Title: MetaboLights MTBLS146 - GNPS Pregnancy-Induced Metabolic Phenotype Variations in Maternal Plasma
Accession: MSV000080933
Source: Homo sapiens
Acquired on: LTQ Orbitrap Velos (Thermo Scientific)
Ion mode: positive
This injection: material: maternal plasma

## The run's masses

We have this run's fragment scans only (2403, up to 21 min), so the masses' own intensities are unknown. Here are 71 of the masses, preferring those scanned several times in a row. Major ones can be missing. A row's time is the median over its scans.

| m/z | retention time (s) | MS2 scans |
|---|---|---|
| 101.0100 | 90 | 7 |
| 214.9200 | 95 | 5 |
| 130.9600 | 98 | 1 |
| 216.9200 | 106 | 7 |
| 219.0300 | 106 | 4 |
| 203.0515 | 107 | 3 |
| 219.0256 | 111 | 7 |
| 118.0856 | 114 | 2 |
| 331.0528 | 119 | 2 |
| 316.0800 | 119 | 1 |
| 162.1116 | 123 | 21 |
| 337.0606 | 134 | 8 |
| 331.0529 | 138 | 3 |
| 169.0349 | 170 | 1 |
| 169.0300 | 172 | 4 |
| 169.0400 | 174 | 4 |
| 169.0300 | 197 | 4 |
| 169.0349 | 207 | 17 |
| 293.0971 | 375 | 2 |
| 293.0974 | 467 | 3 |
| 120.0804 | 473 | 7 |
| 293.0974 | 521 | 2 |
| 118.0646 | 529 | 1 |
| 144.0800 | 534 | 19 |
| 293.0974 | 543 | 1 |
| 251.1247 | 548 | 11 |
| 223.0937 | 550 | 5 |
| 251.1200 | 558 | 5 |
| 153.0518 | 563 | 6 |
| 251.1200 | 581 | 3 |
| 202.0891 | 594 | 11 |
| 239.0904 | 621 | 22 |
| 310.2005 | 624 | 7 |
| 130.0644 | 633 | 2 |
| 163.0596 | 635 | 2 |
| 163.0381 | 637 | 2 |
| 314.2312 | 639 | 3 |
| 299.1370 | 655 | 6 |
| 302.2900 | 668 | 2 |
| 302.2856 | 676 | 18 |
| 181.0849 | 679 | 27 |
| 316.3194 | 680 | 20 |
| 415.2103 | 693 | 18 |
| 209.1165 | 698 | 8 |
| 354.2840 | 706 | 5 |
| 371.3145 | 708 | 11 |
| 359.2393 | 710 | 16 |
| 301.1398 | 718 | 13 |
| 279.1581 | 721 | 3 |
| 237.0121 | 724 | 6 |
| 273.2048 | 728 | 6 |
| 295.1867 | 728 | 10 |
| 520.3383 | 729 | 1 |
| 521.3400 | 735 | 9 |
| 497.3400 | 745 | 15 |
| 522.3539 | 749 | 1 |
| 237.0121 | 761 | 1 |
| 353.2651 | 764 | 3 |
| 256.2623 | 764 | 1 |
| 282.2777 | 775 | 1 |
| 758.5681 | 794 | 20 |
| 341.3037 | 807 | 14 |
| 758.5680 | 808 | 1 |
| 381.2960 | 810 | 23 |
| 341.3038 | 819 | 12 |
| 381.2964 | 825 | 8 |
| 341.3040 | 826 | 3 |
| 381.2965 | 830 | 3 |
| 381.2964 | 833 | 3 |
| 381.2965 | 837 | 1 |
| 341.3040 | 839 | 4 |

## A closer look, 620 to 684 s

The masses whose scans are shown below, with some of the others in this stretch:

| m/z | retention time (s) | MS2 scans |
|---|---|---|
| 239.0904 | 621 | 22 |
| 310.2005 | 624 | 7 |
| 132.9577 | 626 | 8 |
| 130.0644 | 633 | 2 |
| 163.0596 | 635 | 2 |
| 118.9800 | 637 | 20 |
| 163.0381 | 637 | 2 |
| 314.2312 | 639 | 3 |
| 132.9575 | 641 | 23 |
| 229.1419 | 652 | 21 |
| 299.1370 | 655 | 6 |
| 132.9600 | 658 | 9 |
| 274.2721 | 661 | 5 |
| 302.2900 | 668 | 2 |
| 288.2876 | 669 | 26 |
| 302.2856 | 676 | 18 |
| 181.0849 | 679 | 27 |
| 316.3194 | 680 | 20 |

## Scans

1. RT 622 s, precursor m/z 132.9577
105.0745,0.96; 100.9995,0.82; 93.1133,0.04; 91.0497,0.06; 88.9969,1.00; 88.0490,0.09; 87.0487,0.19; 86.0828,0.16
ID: Reads as inorganic or metal-containing ion. A better scan would help confirm this. Confidence 0.74.

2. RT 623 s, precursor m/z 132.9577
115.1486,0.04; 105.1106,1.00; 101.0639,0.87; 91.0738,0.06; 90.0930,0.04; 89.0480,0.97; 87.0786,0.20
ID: Reads as inorganic or metal-containing ion. A better scan would help confirm this. Confidence 0.63.

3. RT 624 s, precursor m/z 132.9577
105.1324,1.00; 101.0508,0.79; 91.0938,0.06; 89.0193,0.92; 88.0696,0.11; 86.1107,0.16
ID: Reads as inorganic or metal-containing ion. A better scan would help confirm this. Confidence 0.59.

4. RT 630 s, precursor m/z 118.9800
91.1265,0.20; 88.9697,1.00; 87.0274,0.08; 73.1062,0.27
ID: Reads as inorganic or metal-containing ion. A better scan would help confirm this. Confidence 0.78.

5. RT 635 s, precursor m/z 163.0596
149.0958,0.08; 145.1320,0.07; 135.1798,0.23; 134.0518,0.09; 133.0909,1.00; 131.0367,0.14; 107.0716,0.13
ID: Tentative composition C6H11O5+. A better scan would help confirm this. Some main peaks are unassigned, so the spectrum may be mixed.

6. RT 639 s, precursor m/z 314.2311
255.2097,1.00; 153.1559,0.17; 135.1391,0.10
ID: Tentative composition C17H32NO4+. A better scan would help confirm this. Some main peaks are unassigned, so the spectrum may be mixed.

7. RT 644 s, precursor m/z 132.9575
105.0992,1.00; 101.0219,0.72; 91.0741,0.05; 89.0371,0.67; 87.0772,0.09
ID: Reads as inorganic or metal-containing ion. A better scan would help confirm this. Confidence 0.66.

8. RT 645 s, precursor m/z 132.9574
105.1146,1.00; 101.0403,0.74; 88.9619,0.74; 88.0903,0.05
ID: Reads as inorganic or metal-containing ion. A better scan would help confirm this. Confidence 0.57.

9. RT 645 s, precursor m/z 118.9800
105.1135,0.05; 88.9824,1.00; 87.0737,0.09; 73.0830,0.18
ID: Reads as inorganic or metal-containing ion. Confidence 0.80.

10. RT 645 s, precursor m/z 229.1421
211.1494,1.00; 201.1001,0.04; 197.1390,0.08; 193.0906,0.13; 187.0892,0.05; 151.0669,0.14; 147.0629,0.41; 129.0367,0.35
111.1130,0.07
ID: Ion formula C12H21O4+; adduct and structure open. A better scan would help confirm this. Some main peaks are unassigned, so the spectrum may be mixed.

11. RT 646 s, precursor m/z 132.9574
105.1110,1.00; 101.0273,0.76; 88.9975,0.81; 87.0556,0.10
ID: Reads as inorganic or metal-containing ion. A better scan would help confirm this. Confidence 0.57.

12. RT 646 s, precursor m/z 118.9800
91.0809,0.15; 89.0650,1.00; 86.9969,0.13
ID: Reads as inorganic or metal-containing ion. A better scan would help confirm this. Confidence 0.78.

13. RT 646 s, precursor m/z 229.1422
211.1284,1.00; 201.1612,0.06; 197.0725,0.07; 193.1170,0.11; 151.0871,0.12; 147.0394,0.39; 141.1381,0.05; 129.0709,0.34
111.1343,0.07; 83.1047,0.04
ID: Tentative composition C12H21O4+. A better scan would help confirm this.

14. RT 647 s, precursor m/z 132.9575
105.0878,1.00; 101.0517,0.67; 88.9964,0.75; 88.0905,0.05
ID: Reads as inorganic or metal-containing ion. A better scan would help confirm this. Confidence 0.62.

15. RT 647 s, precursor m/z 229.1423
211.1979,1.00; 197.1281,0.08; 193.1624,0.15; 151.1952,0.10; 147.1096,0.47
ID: Tentative composition C12H21O4+. A better scan would help confirm this. Some main peaks are unassigned, so the spectrum may be mixed.

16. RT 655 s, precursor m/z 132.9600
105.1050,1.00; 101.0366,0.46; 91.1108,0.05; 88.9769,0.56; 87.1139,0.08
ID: Reads as inorganic or metal-containing ion. A better scan would help confirm this. Confidence 0.78.

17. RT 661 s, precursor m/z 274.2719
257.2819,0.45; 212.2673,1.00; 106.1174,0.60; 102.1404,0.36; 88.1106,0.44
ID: Tentative composition C16H36NO2+. A better scan would help confirm this. Some main peaks are unassigned, so the spectrum may be mixed.

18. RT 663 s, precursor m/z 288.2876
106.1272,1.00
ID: Tentative composition C17H38NO2+. A better scan would help confirm this. Some main peaks are unassigned, so the spectrum may be mixed.

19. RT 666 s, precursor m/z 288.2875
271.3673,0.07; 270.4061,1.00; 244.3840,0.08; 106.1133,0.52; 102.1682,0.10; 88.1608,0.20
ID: Tentative composition C17H38NO2+. A better scan would help confirm this. Some main peaks are unassigned, so the spectrum may be mixed.

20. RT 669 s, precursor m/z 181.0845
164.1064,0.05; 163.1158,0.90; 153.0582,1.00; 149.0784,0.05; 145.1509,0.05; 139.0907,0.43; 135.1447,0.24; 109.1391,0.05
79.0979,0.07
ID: Tentative composition C10H13O3+. A better scan would help confirm this. Some main peaks are unassigned, so the spectrum may be mixed.

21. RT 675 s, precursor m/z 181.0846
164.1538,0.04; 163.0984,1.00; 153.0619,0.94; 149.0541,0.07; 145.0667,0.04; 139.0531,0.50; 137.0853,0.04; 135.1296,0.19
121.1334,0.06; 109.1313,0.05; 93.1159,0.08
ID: Tentative composition C10H13O3+. A better scan would help confirm this. Some main peaks are unassigned, so the spectrum may be mixed.

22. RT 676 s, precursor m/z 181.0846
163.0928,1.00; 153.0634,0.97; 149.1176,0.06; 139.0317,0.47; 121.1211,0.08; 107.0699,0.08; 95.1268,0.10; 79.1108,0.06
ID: Tentative composition C10H13O3+. A better scan would help confirm this. Some main peaks are unassigned, so the spectrum may be mixed.

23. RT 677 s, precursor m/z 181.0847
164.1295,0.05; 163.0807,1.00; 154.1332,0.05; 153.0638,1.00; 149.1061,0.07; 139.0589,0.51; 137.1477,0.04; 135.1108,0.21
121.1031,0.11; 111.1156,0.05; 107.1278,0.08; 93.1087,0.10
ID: Tentative composition C10H13O3+. A better scan would help confirm this. Some main peaks are unassigned, so the spectrum may be mixed.

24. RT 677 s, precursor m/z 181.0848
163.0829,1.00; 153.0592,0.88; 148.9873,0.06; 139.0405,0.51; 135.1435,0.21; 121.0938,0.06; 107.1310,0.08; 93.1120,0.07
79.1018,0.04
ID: Tentative composition C10H13O3+. A better scan would help confirm this. Some main peaks are unassigned, so the spectrum may be mixed.

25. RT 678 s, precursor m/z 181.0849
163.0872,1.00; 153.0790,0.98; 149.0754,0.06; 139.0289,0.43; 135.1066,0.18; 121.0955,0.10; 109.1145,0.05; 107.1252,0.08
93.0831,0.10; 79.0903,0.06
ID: Tentative composition C10H13O3+. A better scan would help confirm this. Some main peaks are unassigned, so the spectrum may be mixed.

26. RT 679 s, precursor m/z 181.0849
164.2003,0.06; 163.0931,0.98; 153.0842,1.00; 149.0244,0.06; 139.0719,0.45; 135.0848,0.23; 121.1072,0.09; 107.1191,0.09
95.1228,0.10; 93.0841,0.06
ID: Tentative composition C10H13O3+. A better scan would help confirm this. Some main peaks are unassigned, so the spectrum may be mixed.

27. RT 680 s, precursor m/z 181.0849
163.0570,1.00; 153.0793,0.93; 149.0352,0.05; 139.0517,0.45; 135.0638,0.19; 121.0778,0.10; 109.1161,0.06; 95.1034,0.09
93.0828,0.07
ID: Tentative composition C10H13O3+. A better scan would help confirm this. Some main peaks are unassigned, so the spectrum may be mixed.

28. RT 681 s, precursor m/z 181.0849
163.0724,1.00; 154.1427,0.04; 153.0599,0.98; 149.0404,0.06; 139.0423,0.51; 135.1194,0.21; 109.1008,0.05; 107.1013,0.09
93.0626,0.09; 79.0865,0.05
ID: Tentative composition C10H13O3+. A better scan would help confirm this. Some main peaks are unassigned, so the spectrum may be mixed.

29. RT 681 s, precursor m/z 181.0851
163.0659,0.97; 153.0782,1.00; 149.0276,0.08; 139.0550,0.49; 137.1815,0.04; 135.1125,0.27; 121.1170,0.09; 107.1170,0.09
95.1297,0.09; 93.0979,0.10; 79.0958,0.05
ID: Tentative composition C10H13O3+. A better scan would help confirm this. Some main peaks are unassigned, so the spectrum may be mixed.

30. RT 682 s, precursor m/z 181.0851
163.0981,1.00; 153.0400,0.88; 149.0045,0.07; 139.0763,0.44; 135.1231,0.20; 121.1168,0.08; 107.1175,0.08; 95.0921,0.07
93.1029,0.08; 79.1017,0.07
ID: Tentative composition C10H13O3+. A better scan would help confirm this. Some main peaks are unassigned, so the spectrum may be mixed.

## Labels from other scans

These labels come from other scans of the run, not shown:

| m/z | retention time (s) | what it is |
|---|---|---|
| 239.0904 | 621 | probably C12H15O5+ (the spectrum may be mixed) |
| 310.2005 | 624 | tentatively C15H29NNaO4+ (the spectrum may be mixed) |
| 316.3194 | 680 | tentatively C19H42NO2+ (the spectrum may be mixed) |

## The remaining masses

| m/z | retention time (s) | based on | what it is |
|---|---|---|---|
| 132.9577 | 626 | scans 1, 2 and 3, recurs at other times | probably an inorganic or metal-containing ion (perhaps background, or a peak's tail) |
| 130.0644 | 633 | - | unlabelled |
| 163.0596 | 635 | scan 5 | tentatively C6H11O5+ (the spectrum may be mixed) |
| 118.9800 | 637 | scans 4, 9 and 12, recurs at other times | probably an inorganic or metal-containing ion (perhaps background, or a peak's tail) |
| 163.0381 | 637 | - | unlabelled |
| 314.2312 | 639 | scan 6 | tentatively C17H32NO4+ (the spectrum may be mixed) |
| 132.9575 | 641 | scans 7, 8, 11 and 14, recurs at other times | probably an inorganic or metal-containing ion (perhaps background, or a peak's tail) |
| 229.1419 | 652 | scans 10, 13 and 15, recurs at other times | probably C12H21O4+ (the spectrum may be mixed) (perhaps background, or a peak's tail) |
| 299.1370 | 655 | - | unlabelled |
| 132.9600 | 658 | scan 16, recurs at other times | probably an inorganic or metal-containing ion (perhaps background, or a peak's tail) |
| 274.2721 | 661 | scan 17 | tentatively C16H36NO2+ (the spectrum may be mixed) |
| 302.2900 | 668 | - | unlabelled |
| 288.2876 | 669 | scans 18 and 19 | tentatively C17H38NO2+ (the spectrum may be mixed) |
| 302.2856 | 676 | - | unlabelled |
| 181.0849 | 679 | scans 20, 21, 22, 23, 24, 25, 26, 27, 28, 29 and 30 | tentatively C10H13O3+ (the spectrum may be mixed) |